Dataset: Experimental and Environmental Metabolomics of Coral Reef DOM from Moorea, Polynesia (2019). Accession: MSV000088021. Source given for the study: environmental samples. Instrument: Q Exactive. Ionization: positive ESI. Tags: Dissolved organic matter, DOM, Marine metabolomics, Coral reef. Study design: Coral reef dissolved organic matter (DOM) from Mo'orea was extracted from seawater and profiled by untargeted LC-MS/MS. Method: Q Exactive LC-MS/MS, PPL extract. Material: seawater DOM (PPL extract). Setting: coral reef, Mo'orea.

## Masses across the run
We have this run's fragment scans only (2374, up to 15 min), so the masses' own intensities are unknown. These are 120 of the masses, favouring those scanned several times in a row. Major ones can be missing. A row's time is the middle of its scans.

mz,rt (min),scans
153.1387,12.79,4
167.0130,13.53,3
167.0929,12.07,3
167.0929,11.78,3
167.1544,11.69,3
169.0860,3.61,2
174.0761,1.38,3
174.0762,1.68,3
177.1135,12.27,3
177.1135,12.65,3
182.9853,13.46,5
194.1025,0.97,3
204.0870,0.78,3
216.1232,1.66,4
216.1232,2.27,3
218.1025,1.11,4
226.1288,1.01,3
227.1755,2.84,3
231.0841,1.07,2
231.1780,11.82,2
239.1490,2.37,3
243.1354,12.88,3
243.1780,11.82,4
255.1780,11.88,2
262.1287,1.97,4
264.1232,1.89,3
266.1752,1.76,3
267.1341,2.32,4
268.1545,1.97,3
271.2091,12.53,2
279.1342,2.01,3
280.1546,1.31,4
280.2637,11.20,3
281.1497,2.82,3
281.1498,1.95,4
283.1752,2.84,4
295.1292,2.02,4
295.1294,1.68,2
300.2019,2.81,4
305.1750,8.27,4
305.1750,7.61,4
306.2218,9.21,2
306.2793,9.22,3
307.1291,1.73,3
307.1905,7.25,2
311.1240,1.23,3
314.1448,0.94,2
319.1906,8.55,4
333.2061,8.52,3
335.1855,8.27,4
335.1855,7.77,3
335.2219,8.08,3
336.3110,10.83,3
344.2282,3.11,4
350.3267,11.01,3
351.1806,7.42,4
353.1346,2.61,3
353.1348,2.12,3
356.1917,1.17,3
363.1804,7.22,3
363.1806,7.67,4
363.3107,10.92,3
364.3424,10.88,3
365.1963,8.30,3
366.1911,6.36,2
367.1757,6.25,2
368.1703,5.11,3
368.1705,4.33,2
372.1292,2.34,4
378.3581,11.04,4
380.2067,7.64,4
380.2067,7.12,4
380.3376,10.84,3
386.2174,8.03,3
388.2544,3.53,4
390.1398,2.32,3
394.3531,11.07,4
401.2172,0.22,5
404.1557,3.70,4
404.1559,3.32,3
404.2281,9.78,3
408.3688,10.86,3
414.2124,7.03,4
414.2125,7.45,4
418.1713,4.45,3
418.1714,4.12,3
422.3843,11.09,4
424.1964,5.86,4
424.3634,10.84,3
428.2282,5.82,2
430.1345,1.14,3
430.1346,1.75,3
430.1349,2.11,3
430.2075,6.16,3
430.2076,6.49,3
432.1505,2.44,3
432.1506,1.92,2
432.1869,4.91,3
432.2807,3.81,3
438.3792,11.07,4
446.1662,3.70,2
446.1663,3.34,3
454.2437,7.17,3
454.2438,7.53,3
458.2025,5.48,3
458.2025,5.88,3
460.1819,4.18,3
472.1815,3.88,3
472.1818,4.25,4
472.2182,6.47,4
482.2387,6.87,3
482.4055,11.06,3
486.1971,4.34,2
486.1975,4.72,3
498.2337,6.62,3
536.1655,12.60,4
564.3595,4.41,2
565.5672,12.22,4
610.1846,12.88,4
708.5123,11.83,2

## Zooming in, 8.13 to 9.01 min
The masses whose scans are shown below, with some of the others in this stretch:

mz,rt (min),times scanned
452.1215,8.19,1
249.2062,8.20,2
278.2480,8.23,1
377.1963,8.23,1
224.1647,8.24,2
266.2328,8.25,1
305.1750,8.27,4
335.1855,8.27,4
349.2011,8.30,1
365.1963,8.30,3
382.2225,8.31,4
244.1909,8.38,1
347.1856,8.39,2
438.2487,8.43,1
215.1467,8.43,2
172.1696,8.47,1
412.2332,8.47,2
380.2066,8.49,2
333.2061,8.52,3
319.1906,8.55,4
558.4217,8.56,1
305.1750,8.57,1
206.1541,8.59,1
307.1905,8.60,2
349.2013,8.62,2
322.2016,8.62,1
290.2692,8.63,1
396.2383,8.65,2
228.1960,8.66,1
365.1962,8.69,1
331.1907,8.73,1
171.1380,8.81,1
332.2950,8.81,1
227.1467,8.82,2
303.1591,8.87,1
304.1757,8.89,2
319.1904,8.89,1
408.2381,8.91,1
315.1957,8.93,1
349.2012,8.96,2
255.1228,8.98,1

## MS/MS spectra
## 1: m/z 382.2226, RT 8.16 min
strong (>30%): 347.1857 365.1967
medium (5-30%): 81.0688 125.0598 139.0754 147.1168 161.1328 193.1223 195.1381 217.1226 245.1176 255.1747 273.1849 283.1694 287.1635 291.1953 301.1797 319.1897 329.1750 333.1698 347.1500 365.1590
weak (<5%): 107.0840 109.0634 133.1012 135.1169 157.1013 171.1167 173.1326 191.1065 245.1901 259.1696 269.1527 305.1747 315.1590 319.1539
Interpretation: C20H32NO6+; most likely C20H28O6 as [M+NH4]+. No structure assigned.
Peak formulas, by exact mass: m/z 125.0598 C7H9O2+ | m/z 133.1012 C10H13+ | m/z 135.1169 C10H15+ | m/z 139.0754 C8H11O2+ | m/z 147.1168 C11H15+ | m/z 161.1328 C12H17+ | m/z 171.1167 C13H15+ | m/z 193.1223 C12H17O2+ | m/z 195.1381 C12H19O2+ | m/z 217.1226 C14H17O2+ | m/z 245.1901 C17H25O+ | m/z 255.1747 C18H23O+ | m/z 259.1696 C17H23O2+ | m/z 273.1849 C18H25O2+ | m/z 283.1694 C19H23O2+ | m/z 287.1635 C18H23O3+ | m/z 291.1953 C18H27O3+ (C2H5NO3 lost) | m/z 301.1797 C19H25O3+ | m/z 315.1590 C19H23O4+ | m/z 319.1539 C18H23O5+ | m/z 329.1750 C20H25O4+ (2 H2O + NH3 lost) | m/z 333.1698 C19H25O5+ | m/z 347.1857 C20H27O5+ (H2O + NH3 lost) | m/z 365.1967 C20H29O6+ (NH3 lost)

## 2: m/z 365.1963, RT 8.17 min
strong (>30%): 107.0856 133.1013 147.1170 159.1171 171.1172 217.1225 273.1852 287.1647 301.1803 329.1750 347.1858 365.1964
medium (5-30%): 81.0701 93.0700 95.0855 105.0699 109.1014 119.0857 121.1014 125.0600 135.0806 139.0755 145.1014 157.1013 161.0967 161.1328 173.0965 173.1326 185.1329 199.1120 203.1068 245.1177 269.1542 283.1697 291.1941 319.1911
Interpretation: Composition C20H29O6+; not identified further.
Peak formulas, by exact mass: m/z 81.0701 C6H9+ | m/z 93.0700 C7H9+ | m/z 95.0855 C7H11+ | m/z 105.0699 C8H9+ | m/z 107.0856 C8H11+ | m/z 109.1014 C8H13+ | m/z 119.0857 C9H11+ | m/z 121.1014 C9H13+ | m/z 125.0600 C7H9O2+ | m/z 133.1013 C10H13+ | m/z 135.0806 C9H11O+ | m/z 139.0755 C8H11O2+ | m/z 145.1014 C11H13+ | m/z 147.1170 C11H15+ | m/z 157.1013 C12H13+ | m/z 159.1171 C12H15+ | m/z 161.0967 C11H13O+ | m/z 161.1328 C12H17+ | m/z 171.1172 C13H15+ | m/z 173.0965 C12H13O+ | m/z 173.1326 C13H17+ | m/z 185.1329 C14H17+ | m/z 199.1120 C14H15O+ | m/z 203.1068 C13H15O2+ | m/z 217.1225 C14H17O2+ | m/z 245.1177 C15H17O3+ | m/z 269.1542 C18H21O2+ | m/z 273.1852 C18H25O2+ (C2H4O4 lost) | m/z 283.1697 C19H23O2+ | m/z 287.1647 C18H23O3+ (C2H6O3 lost) | m/z 301.1803 C19H25O3+ (CH2O2 + H2O lost) | m/z 319.1911 C19H27O4+ (CH2O2 lost) | m/z 329.1750 C20H25O4+ (2 H2O lost) | m/z 347.1858 C20H27O5+ (H2O lost) | m/z 365.1964 C20H29O6+ precursor

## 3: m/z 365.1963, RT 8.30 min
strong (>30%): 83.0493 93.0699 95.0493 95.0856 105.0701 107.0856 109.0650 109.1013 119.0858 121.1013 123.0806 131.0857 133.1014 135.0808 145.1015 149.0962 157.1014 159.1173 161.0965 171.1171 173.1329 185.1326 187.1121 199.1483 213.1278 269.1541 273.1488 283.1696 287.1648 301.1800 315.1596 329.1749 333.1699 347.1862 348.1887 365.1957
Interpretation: Composition C20H29O6+; not identified further.
Peak formulas, by exact mass: m/z 83.0493 C5H7O+ | m/z 93.0699 C7H9+ | m/z 95.0493 C6H7O+ | m/z 95.0856 C7H11+ | m/z 105.0701 C8H9+ | m/z 107.0856 C8H11+ | m/z 109.0650 C7H9O+ | m/z 109.1013 C8H13+ | m/z 119.0858 C9H11+ | m/z 121.1013 C9H13+ | m/z 123.0806 C8H11O+ | m/z 131.0857 C10H11+ | m/z 133.1014 C10H13+ | m/z 135.0808 C9H11O+ | m/z 145.1015 C11H13+ | m/z 149.0962 C10H13O+ | m/z 157.1014 C12H13+ | m/z 159.1173 C12H15+ | m/z 161.0965 C11H13O+ | m/z 171.1171 C13H15+ | m/z 173.1329 C13H17+ | m/z 185.1326 C14H17+ | m/z 187.1121 C13H15O+ | m/z 199.1483 C15H19+ | m/z 213.1278 C15H17O+ | m/z 269.1541 C18H21O2+ | m/z 273.1488 C17H21O3+ (C3H8O3 lost) | m/z 283.1696 C19H23O2+ | m/z 287.1648 C18H23O3+ (C2H6O3 lost) | m/z 301.1800 C19H25O3+ (CH2O2 + H2O lost) | m/z 315.1596 C19H23O4+ | m/z 329.1749 C20H25O4+ (2 H2O lost) | m/z 333.1699 C19H25O5+ (CH4O lost) | m/z 347.1862 C20H27O5+ (H2O lost) | m/z 365.1957 C20H29O6+ precursor

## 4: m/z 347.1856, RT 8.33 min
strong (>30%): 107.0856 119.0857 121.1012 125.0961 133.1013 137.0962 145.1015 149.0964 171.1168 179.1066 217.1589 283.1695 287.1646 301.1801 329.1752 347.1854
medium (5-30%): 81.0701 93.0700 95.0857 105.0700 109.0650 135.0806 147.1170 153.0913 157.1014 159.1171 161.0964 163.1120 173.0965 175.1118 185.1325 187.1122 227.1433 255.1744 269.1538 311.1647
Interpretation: Composition C20H27O5+; not identified further.
Peak formulas, by exact mass: m/z 81.0701 C6H9+ | m/z 93.0700 C7H9+ | m/z 95.0857 C7H11+ | m/z 105.0700 C8H9+ | m/z 107.0856 C8H11+ | m/z 109.0650 C7H9O+ | m/z 119.0857 C9H11+ | m/z 121.1012 C9H13+ | m/z 125.0961 C8H13O+ | m/z 133.1013 C10H13+ | m/z 135.0806 C9H11O+ | m/z 137.0962 C9H13O+ | m/z 145.1015 C11H13+ | m/z 147.1170 C11H15+ | m/z 149.0964 C10H13O+ | m/z 153.0913 C9H13O2+ | m/z 157.1014 C12H13+ | m/z 159.1171 C12H15+ | m/z 161.0964 C11H13O+ | m/z 163.1120 C11H15O+ | m/z 171.1168 C13H15+ | m/z 173.0965 C12H13O+ | m/z 175.1118 C12H15O+ | m/z 179.1066 C11H15O2+ | m/z 185.1325 C14H17+ | m/z 187.1122 C13H15O+ | m/z 217.1589 C15H21O+ | m/z 227.1433 C16H19O+ | m/z 255.1744 C18H23O+ (C2H4O4 lost) | m/z 269.1538 C18H21O2+ (C2H6O3 lost) | m/z 283.1695 C19H23O2+ (CH2O2 + H2O lost) | m/z 287.1646 C18H23O3+ (C2H4O2 lost) | m/z 301.1801 C19H25O3+ (CH2O2 lost) | m/z 311.1647 C20H23O3+ (2 H2O lost) | m/z 329.1752 C20H25O4+ (H2O lost) | m/z 347.1854 C20H27O5+ precursor

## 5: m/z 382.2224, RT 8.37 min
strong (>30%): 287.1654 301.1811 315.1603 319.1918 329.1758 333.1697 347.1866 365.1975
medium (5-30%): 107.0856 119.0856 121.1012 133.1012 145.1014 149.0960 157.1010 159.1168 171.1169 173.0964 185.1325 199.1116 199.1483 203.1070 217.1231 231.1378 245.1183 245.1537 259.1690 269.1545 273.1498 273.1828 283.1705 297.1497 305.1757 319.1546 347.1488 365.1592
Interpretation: C20H32NO6+; most likely C20H28O6 as [M+NH4]+. No structure assigned.
Peak formulas, by exact mass: m/z 107.0856 C8H11+ | m/z 119.0856 C9H11+ | m/z 121.1012 C9H13+ | m/z 133.1012 C10H13+ | m/z 145.1014 C11H13+ | m/z 149.0960 C10H13O+ | m/z 157.1010 C12H13+ | m/z 159.1168 C12H15+ | m/z 171.1169 C13H15+ | m/z 173.0964 C12H13O+ | m/z 185.1325 C14H17+ | m/z 199.1116 C14H15O+ | m/z 199.1483 C15H19+ | m/z 203.1070 C13H15O2+ | m/z 217.1231 C14H17O2+ | m/z 231.1378 C15H19O2+ | m/z 245.1537 C16H21O2+ | m/z 259.1690 C17H23O2+ | m/z 269.1545 C18H21O2+ | m/z 283.1705 C19H23O2+ | m/z 287.1654 C18H23O3+ | m/z 297.1497 C19H21O3+ | m/z 301.1811 C19H25O3+ | m/z 305.1757 C18H25O4+ (C2H7NO2 lost) | m/z 315.1603 C19H23O4+ | m/z 319.1546 C18H23O5+ | m/z 329.1758 C20H25O4+ (2 H2O + NH3 lost) | m/z 333.1697 C19H25O5+ | m/z 347.1866 C20H27O5+ (H2O + NH3 lost)

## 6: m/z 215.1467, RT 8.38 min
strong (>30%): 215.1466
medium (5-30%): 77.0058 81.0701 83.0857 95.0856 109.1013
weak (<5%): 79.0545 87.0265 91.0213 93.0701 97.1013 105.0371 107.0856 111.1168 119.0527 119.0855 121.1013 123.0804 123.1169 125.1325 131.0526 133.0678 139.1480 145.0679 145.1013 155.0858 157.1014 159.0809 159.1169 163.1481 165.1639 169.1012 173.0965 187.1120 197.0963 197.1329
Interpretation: C12H23OS+; most likely C12H22OS as [M+H]+. No structure assigned.
Peak formulas, by exact mass: m/z 77.0058 C2H5OS+ | m/z 79.0545 C6H7+ | m/z 81.0701 C6H9+ | m/z 83.0857 C6H11+ | m/z 87.0265 C4H7S+ | m/z 91.0213 C3H7OS+ | m/z 93.0701 C7H9+ | m/z 95.0856 C7H11+ | m/z 97.1013 C7H13+ | m/z 105.0371 C4H9OS+ | m/z 107.0856 C8H11+ | m/z 109.1013 C8H13+ | m/z 111.1168 C8H15+ | m/z 119.0527 C5H11OS+ (C7H12 lost) | m/z 121.1013 C9H13+ | m/z 123.0804 C8H11O+ | m/z 123.1169 C9H15+ (C3H8OS lost) | m/z 145.0679 C7H13OS+ (C5H10 lost) | m/z 163.1481 C12H19+ | m/z 165.1639 C12H21+ (H2OS lost) | m/z 215.1466 C12H23OS+ precursor

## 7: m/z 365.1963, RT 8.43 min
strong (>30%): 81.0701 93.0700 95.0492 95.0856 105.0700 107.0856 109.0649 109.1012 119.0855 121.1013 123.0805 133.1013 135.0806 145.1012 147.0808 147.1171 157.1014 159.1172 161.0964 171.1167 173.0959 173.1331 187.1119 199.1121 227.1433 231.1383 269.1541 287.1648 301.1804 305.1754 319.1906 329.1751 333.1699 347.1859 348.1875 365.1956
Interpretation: Composition C20H29O6+; not identified further.
Peak formulas, by exact mass: m/z 81.0701 C6H9+ | m/z 93.0700 C7H9+ | m/z 95.0492 C6H7O+ | m/z 95.0856 C7H11+ | m/z 105.0700 C8H9+ | m/z 107.0856 C8H11+ | m/z 109.0649 C7H9O+ | m/z 109.1012 C8H13+ | m/z 119.0855 C9H11+ | m/z 121.1013 C9H13+ | m/z 123.0805 C8H11O+ | m/z 133.1013 C10H13+ | m/z 135.0806 C9H11O+ | m/z 145.1012 C11H13+ | m/z 147.0808 C10H11O+ | m/z 147.1171 C11H15+ | m/z 157.1014 C12H13+ | m/z 159.1172 C12H15+ | m/z 161.0964 C11H13O+ | m/z 171.1167 C13H15+ | m/z 173.0959 C12H13O+ | m/z 173.1331 C13H17+ | m/z 187.1119 C13H15O+ | m/z 199.1121 C14H15O+ | m/z 227.1433 C16H19O+ | m/z 231.1383 C15H19O2+ | m/z 269.1541 C18H21O2+ | m/z 287.1648 C18H23O3+ (C2H6O3 lost) | m/z 301.1804 C19H25O3+ (CH2O2 + H2O lost) | m/z 305.1754 C18H25O4+ (C2H4O2 lost) | m/z 319.1906 C19H27O4+ (CH2O2 lost) | m/z 329.1751 C20H25O4+ (2 H2O lost) | m/z 333.1699 C19H25O5+ (CH4O lost) | m/z 347.1859 C20H27O5+ (H2O lost) | m/z 365.1956 C20H29O6+ precursor

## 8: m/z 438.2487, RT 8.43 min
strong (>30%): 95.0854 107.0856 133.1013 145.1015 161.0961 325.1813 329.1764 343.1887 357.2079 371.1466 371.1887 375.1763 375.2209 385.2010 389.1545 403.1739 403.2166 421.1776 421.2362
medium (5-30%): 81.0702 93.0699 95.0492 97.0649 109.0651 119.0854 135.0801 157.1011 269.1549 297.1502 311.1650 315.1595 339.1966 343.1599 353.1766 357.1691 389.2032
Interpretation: C23H36NO7+; most likely C23H32O7 as [M+NH4]+. No structure assigned.

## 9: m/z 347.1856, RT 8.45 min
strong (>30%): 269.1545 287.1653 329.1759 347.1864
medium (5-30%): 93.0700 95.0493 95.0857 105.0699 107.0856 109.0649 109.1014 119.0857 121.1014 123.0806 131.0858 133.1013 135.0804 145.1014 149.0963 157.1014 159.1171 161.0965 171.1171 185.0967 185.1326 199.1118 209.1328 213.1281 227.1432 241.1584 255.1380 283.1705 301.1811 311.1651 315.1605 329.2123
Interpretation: Composition C20H27O5+; not identified further.
Peak formulas, by exact mass: m/z 93.0700 C7H9+ | m/z 95.0493 C6H7O+ | m/z 95.0857 C7H11+ | m/z 105.0699 C8H9+ | m/z 107.0856 C8H11+ | m/z 109.0649 C7H9O+ | m/z 109.1014 C8H13+ | m/z 119.0857 C9H11+ | m/z 121.1014 C9H13+ | m/z 123.0806 C8H11O+ | m/z 131.0858 C10H11+ | m/z 133.1013 C10H13+ | m/z 135.0804 C9H11O+ | m/z 145.1014 C11H13+ | m/z 149.0963 C10H13O+ | m/z 157.1014 C12H13+ | m/z 159.1171 C12H15+ | m/z 161.0965 C11H13O+ | m/z 171.1171 C13H15+ | m/z 185.0967 C13H13O+ | m/z 185.1326 C14H17+ | m/z 199.1118 C14H15O+ | m/z 209.1328 C16H17+ | m/z 213.1281 C15H17O+ | m/z 227.1432 C16H19O+ | m/z 241.1584 C17H21O+ | m/z 255.1380 C17H19O2+ (C3H8O3 lost) | m/z 269.1545 C18H21O2+ (C2H6O3 lost) | m/z 283.1705 C19H23O2+ (CH2O2 + H2O lost) | m/z 287.1653 C18H23O3+ (C2H4O2 lost) | m/z 301.1811 C19H25O3+ (CH2O2 lost) | m/z 311.1651 C20H23O3+ (2 H2O lost) | m/z 329.1759 C20H25O4+ (H2O lost) | m/z 347.1864 C20H27O5+ precursor

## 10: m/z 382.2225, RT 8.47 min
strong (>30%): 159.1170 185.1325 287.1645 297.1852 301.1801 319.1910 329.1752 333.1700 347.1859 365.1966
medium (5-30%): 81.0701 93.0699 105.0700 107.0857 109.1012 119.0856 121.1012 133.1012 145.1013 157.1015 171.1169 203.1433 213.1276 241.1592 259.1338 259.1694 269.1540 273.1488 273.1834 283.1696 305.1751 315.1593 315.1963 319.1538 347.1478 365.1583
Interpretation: C20H32NO6+; most likely C20H28O6 as [M+NH4]+. No structure assigned.
Peak formulas, by exact mass: m/z 81.0701 C6H9+ | m/z 93.0699 C7H9+ | m/z 105.0700 C8H9+ | m/z 107.0857 C8H11+ | m/z 109.1012 C8H13+ | m/z 119.0856 C9H11+ | m/z 121.1012 C9H13+ | m/z 133.1012 C10H13+ | m/z 145.1013 C11H13+ | m/z 157.1015 C12H13+ | m/z 159.1170 C12H15+ | m/z 171.1169 C13H15+ | m/z 185.1325 C14H17+ | m/z 203.1433 C14H19O+ | m/z 241.1592 C17H21O+ | m/z 259.1694 C17H23O2+ | m/z 269.1540 C18H21O2+ | m/z 273.1488 C17H21O3+ | m/z 283.1696 C19H23O2+ | m/z 287.1645 C18H23O3+ | m/z 301.1801 C19H25O3+ | m/z 305.1751 C18H25O4+ (C2H7NO2 lost) | m/z 315.1593 C19H23O4+ | m/z 319.1538 C18H23O5+ | m/z 319.1910 C19H27O4+ (CH5NO2 lost) | m/z 329.1752 C20H25O4+ (2 H2O + NH3 lost) | m/z 333.1700 C19H25O5+ | m/z 347.1859 C20H27O5+ (H2O + NH3 lost) | m/z 365.1966 C20H29O6+ (NH3 lost)

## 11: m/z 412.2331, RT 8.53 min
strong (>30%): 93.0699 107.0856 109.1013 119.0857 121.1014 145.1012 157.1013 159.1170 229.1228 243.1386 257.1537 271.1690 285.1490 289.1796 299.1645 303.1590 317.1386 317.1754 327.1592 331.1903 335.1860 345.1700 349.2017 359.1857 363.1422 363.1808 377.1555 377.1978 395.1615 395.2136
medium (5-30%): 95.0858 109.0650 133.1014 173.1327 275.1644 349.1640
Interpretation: C21H34NO7+; most likely C21H30O7 as [M+NH4]+. No structure assigned.
Peak formulas, by exact mass: m/z 93.0699 C7H9+ | m/z 95.0858 C7H11+ | m/z 107.0856 C8H11+ | m/z 109.0650 C7H9O+ | m/z 109.1013 C8H13+ | m/z 119.0857 C9H11+ | m/z 121.1014 C9H13+ | m/z 133.1014 C10H13+ | m/z 145.1012 C11H13+ | m/z 157.1013 C12H13+ | m/z 159.1170 C12H15+ | m/z 173.1327 C13H17+ | m/z 271.1690 C18H23O2+ | m/z 275.1644 C17H23O3+ | m/z 285.1490 C18H21O3+ | m/z 289.1796 C18H25O3+ | m/z 299.1645 C19H23O3+ | m/z 303.1590 C18H23O4+ | m/z 317.1386 C18H21O5+ | m/z 317.1754 C19H25O4+ | m/z 327.1592 C20H23O4+ | m/z 331.1903 C20H27O4+ | m/z 335.1860 C19H27O5+ (C2H7NO2 lost) | m/z 345.1700 C20H25O5+ | m/z 349.1640 C19H25O6+ | m/z 349.2017 C20H29O5+ (CH5NO2 lost) | m/z 359.1857 C21H27O5+ (2 H2O + NH3 lost) | m/z 363.1808 C20H27O6+

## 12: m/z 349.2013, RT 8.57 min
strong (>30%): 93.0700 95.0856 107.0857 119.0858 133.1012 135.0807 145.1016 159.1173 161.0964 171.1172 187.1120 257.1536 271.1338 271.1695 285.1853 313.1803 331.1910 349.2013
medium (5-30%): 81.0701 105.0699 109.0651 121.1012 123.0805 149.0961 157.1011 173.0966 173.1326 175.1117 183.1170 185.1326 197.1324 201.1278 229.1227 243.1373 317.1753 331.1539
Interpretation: Composition C20H29O5+; not identified further.
Peak formulas, by exact mass: m/z 81.0701 C6H9+ | m/z 93.0700 C7H9+ | m/z 95.0856 C7H11+ | m/z 105.0699 C8H9+ | m/z 107.0857 C8H11+ | m/z 109.0651 C7H9O+ | m/z 119.0858 C9H11+ | m/z 121.1012 C9H13+ | m/z 123.0805 C8H11O+ | m/z 133.1012 C10H13+ | m/z 135.0807 C9H11O+ | m/z 145.1016 C11H13+ | m/z 149.0961 C10H13O+ | m/z 157.1011 C12H13+ | m/z 159.1173 C12H15+ | m/z 161.0964 C11H13O+ | m/z 171.1172 C13H15+ | m/z 173.0966 C12H13O+ | m/z 173.1326 C13H17+ | m/z 175.1117 C12H15O+ | m/z 183.1170 C14H15+ | m/z 185.1326 C14H17+ | m/z 187.1120 C13H15O+ | m/z 197.1324 C15H17+ | m/z 201.1278 C14H17O+ | m/z 229.1227 C15H17O2+ | m/z 243.1373 C16H19O2+ | m/z 257.1536 C17H21O2+ (C3H8O3 lost) | m/z 271.1338 C17H19O3+ | m/z 271.1695 C18H23O2+ (C2H6O3 lost) | m/z 285.1853 C19H25O2+ (CH2O2 + H2O lost) | m/z 313.1803 C20H25O3+ (2 H2O lost) | m/z 317.1753 C19H25O4+ (CH4O lost) | m/z 331.1910 C20H27O4+ (H2O lost) | m/z 349.2013 C20H29O5+ precursor

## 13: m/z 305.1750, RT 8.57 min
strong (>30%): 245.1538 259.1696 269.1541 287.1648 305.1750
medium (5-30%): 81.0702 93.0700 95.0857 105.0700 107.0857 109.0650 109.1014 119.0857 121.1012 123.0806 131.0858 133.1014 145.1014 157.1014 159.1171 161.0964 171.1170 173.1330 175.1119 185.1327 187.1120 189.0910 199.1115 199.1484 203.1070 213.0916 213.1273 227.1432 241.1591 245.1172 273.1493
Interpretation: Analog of parthenolide (C=C1C(=O)OC2C1CCC(C)=CCCC1(C)OC21); mass difference +56.0262, +C3H4O. Formula C18H24O4, [M+H]+. The scaffold is a hypothesis.
Peak formulas, by exact mass: m/z 81.0702 C6H9+ | m/z 93.0700 C7H9+ | m/z 95.0857 C7H11+ | m/z 105.0700 C8H9+ | m/z 107.0857 C8H11+ | m/z 109.0650 C7H9O+ | m/z 109.1014 C8H13+ | m/z 119.0857 C9H11+ | m/z 121.1012 C9H13+ | m/z 123.0806 C8H11O+ | m/z 131.0858 C10H11+ | m/z 133.1014 C10H13+ | m/z 145.1014 C11H13+ | m/z 157.1014 C12H13+ | m/z 159.1171 C12H15+ | m/z 161.0964 C11H13O+ | m/z 171.1170 C13H15+ | m/z 175.1119 C12H15O+ | m/z 185.1327 C14H17+ | m/z 187.1120 C13H15O+ | m/z 189.0910 C12H13O2+ | m/z 199.1115 C14H15O+ | m/z 203.1070 C13H15O2+ | m/z 213.1273 C15H17O+ (C3H8O3 lost) | m/z 227.1432 C16H19O+ (C2H6O3 lost) | m/z 241.1591 C17H21O+ (CH2O2 + H2O lost) | m/z 245.1172 C15H17O3+ (C3H8O lost) | m/z 245.1538 C16H21O2+ (C2H4O2 lost) | m/z 259.1696 C17H23O2+ (CH2O2 lost) | m/z 269.1541 C18H21O2+ (2 H2O lost) | m/z 287.1648 C18H23O3+ (H2O lost) | m/z 305.1750 C18H25O4+ precursor

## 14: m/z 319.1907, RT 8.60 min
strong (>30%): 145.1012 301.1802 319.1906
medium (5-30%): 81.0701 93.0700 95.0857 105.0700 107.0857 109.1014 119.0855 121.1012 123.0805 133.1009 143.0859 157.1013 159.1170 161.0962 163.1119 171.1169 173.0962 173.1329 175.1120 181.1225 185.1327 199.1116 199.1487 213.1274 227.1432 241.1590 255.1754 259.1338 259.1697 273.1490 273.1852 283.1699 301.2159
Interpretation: Composition C19H27O4+; not identified further.
Peak formulas, by exact mass: m/z 81.0701 C6H9+ | m/z 93.0700 C7H9+ | m/z 95.0857 C7H11+ | m/z 105.0700 C8H9+ | m/z 107.0857 C8H11+ | m/z 109.1014 C8H13+ | m/z 119.0855 C9H11+ | m/z 121.1012 C9H13+ | m/z 123.0805 C8H11O+ | m/z 133.1009 C10H13+ | m/z 143.0859 C11H11+ | m/z 145.1012 C11H13+ | m/z 157.1013 C12H13+ | m/z 159.1170 C12H15+ | m/z 161.0962 C11H13O+ | m/z 163.1119 C11H15O+ | m/z 171.1169 C13H15+ | m/z 173.0962 C12H13O+ | m/z 173.1329 C13H17+ | m/z 175.1120 C12H15O+ | m/z 181.1225 C11H17O2+ | m/z 185.1327 C14H17+ | m/z 199.1116 C14H15O+ | m/z 199.1487 C15H19+ | m/z 213.1274 C15H17O+ | m/z 227.1432 C16H19O+ (C3H8O3 lost) | m/z 241.1590 C17H21O+ (C2H6O3 lost) | m/z 255.1754 C18H23O+ (CH2O2 + H2O lost) | m/z 259.1338 C16H19O3+ (C3H8O lost) | m/z 259.1697 C17H23O2+ (C2H4O2 lost) | m/z 273.1490 C17H21O3+ (C2H6O lost) | m/z 273.1852 C18H25O2+ (CH2O2 lost) | m/z 283.1699 C19H23O2+ (2 H2O lost) | m/z 301.1802 C19H25O3+ (H2O lost) | m/z 319.1906 C19H27O4+ precursor

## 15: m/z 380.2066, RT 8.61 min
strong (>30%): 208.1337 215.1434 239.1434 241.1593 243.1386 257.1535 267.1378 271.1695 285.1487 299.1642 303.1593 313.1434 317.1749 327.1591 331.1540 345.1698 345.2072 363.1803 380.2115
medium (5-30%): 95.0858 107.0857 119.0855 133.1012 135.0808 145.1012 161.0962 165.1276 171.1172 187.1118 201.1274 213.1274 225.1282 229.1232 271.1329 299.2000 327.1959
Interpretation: Composition C20H30NO6+; not identified further.
Peak formulas, by exact mass: m/z 95.0858 C7H11+ | m/z 107.0857 C8H11+ | m/z 119.0855 C9H11+ | m/z 133.1012 C10H13+ | m/z 135.0808 C9H11O+ | m/z 145.1012 C11H13+ | m/z 161.0962 C11H13O+ | m/z 165.1276 C11H17O+ | m/z 171.1172 C13H15+ | m/z 187.1118 C13H15O+ | m/z 201.1274 C14H17O+ | m/z 208.1337 C12H18NO2+ | m/z 213.1274 C15H17O+ | m/z 215.1434 C15H19O+ | m/z 229.1232 C15H17O2+ | m/z 239.1434 C17H19O+ | m/z 241.1593 C17H21O+ | m/z 243.1386 C16H19O2+ | m/z 257.1535 C17H21O2+ | m/z 267.1378 C18H19O2+ | m/z 271.1329 C17H19O3+ | m/z 271.1695 C18H23O2+ | m/z 285.1487 C18H21O3+ | m/z 299.1642 C19H23O3+ | m/z 303.1593 C18H23O4+ (C2H7NO2 lost) | m/z 313.1434 C19H21O4+ | m/z 317.1749 C19H25O4+ (CH5NO2 lost) | m/z 327.1591 C20H23O4+ (2 H2O + NH3 lost) | m/z 331.1540 C19H23O5+ | m/z 345.1698 C20H25O5+ (H2O + NH3 lost) | m/z 363.1803 C20H27O6+ (NH3 lost) | m/z 380.2115 C20H30NO6+ precursor

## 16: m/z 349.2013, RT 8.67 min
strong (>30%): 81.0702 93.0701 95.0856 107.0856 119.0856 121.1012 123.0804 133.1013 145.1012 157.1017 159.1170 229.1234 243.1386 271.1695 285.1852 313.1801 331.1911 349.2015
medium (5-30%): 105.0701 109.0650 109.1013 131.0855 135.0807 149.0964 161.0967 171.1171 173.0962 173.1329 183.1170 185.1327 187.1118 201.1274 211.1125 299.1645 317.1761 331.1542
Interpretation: C20H29O5+; most likely C20H28O5 as [M+H]+. No structure assigned.
Peak formulas, by exact mass: m/z 81.0702 C6H9+ | m/z 93.0701 C7H9+ | m/z 95.0856 C7H11+ | m/z 105.0701 C8H9+ | m/z 107.0856 C8H11+ | m/z 109.0650 C7H9O+ | m/z 109.1013 C8H13+ | m/z 119.0856 C9H11+ | m/z 121.1012 C9H13+ | m/z 123.0804 C8H11O+ | m/z 131.0855 C10H11+ | m/z 133.1013 C10H13+ | m/z 135.0807 C9H11O+ | m/z 145.1012 C11H13+ | m/z 149.0964 C10H13O+ | m/z 157.1017 C12H13+ | m/z 159.1170 C12H15+ | m/z 161.0967 C11H13O+ | m/z 171.1171 C13H15+ | m/z 173.0962 C12H13O+ | m/z 173.1329 C13H17+ | m/z 183.1170 C14H15+ | m/z 185.1327 C14H17+ | m/z 187.1118 C13H15O+ | m/z 201.1274 C14H17O+ | m/z 229.1234 C15H17O2+ | m/z 243.1386 C16H19O2+ | m/z 271.1695 C18H23O2+ (C2H6O3 lost) | m/z 285.1852 C19H25O2+ (CH2O2 + H2O lost) | m/z 299.1645 C19H23O3+ | m/z 313.1801 C20H25O3+ (2 H2O lost) | m/z 317.1761 C19H25O4+ (CH4O lost) | m/z 331.1911 C20H27O4+ (H2O lost) | m/z 349.2015 C20H29O5+ precursor

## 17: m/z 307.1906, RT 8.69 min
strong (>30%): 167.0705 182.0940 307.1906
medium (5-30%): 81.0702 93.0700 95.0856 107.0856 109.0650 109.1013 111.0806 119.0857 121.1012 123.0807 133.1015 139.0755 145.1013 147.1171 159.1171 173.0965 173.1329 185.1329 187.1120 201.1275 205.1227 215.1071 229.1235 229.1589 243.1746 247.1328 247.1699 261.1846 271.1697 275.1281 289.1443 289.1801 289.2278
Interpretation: Composition C18H27O4+; not identified further.
Peak formulas, by exact mass: m/z 81.0702 C6H9+ | m/z 93.0700 C7H9+ | m/z 95.0856 C7H11+ | m/z 107.0856 C8H11+ | m/z 109.0650 C7H9O+ | m/z 109.1013 C8H13+ | m/z 111.0806 C7H11O+ | m/z 119.0857 C9H11+ | m/z 121.1012 C9H13+ | m/z 123.0807 C8H11O+ | m/z 133.1015 C10H13+ | m/z 139.0755 C8H11O2+ | m/z 145.1013 C11H13+ | m/z 147.1171 C11H15+ | m/z 159.1171 C12H15+ | m/z 167.0705 C9H11O3+ | m/z 173.0965 C12H13O+ | m/z 173.1329 C13H17+ | m/z 182.0940 C10H14O3+• | m/z 185.1329 C14H17+ | m/z 187.1120 C13H15O+ | m/z 201.1275 C14H17O+ | m/z 205.1227 C13H17O2+ | m/z 229.1235 C15H17O2+ | m/z 229.1589 C16H21O+ (C2H6O3 lost) | m/z 243.1746 C17H23O+ (CH2O2 + H2O lost) | m/z 247.1328 C15H19O3+ (C3H8O lost) | m/z 247.1699 C16H23O2+ (C2H4O2 lost) | m/z 261.1846 C17H25O2+ (CH2O2 lost) | m/z 271.1697 C18H23O2+ (2 H2O lost) | m/z 289.1801 C18H25O3+ (H2O lost) | m/z 307.1906 C18H27O4+ precursor

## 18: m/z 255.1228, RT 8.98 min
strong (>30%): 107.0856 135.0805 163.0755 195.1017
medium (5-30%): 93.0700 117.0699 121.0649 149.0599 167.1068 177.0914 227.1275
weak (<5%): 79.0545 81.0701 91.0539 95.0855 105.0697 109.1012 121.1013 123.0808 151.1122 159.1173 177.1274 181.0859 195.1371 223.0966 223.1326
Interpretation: C13H19O5+; most likely C13H18O5 as [M+H]+. No structure assigned.
Peak formulas, by exact mass: m/z 93.0700 C7H9+ | m/z 107.0856 C8H11+ | m/z 117.0699 C9H9+ | m/z 121.0649 C8H9O+ | m/z 135.0805 C9H11O+ | m/z 149.0599 C9H9O2+ | m/z 163.0755 C10H11O2+ (C3H8O3 lost) | m/z 167.1068 C10H15O2+ (C3H4O3 lost) | m/z 177.0914 C11H13O2+ (C2H6O3 lost) | m/z 195.1017 C11H15O3+ (C2H4O2 lost) | m/z 227.1275 C12H19O4+ (CO lost)

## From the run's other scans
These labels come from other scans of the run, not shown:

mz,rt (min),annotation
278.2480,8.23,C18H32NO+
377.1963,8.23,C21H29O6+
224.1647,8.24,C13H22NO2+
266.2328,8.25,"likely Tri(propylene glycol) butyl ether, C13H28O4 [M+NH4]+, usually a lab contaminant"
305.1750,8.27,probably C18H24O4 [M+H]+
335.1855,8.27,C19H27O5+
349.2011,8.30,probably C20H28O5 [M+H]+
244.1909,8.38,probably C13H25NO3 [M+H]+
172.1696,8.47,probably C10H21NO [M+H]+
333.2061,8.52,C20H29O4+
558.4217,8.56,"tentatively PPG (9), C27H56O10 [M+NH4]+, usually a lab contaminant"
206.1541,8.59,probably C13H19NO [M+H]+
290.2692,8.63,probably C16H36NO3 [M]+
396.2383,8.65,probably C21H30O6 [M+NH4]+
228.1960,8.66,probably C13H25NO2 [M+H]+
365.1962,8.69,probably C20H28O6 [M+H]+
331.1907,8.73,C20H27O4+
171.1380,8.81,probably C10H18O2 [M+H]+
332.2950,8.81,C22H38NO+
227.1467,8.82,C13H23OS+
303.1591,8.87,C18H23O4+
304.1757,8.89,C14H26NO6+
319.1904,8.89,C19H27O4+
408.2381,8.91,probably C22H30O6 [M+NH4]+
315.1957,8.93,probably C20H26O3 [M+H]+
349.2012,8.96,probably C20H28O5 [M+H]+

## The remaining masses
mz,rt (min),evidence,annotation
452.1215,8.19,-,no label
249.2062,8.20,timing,"probably [M+H]+ of the molecule that gives 266.2328 (likely Tri(propylene glycol) butyl ether), usually a lab contaminant"
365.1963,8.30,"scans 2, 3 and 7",C20H29O6+
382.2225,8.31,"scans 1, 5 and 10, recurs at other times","probably C20H28O6 [M+NH4]+ (perhaps background, or a peak's tail)"
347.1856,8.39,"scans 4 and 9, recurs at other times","C20H27O5+ (perhaps background, or a peak's tail)"
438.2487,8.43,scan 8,probably C23H32O7 [M+NH4]+
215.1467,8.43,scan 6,probably C12H22OS [M+H]+
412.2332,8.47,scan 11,probably C21H30O7 [M+NH4]+
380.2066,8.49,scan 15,C20H30NO6+
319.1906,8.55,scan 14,C19H27O4+
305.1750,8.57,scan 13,probably C18H24O4 [M+H]+
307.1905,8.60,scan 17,C18H27O4+
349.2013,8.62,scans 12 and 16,probably C20H28O5 [M+H]+
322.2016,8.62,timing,probably [M+NH4]+ of the molecule that gives 305.1750 (C18H24O4)
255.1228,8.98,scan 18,probably C13H18O5 [M+H]+

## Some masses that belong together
- At 8.25 min, 2 masses probably come from one molecule, likely Tri(propylene glycol) butyl ether (C13H28O4), usually a lab contaminant: 266.2328 [M+NH4]+ and 249.2062 [M+H]+.
- At 8.57 min, 2 masses probably come from one molecule, C18H24O4: 305.1750 [M+H]+ and 322.2016 [M+NH4]+.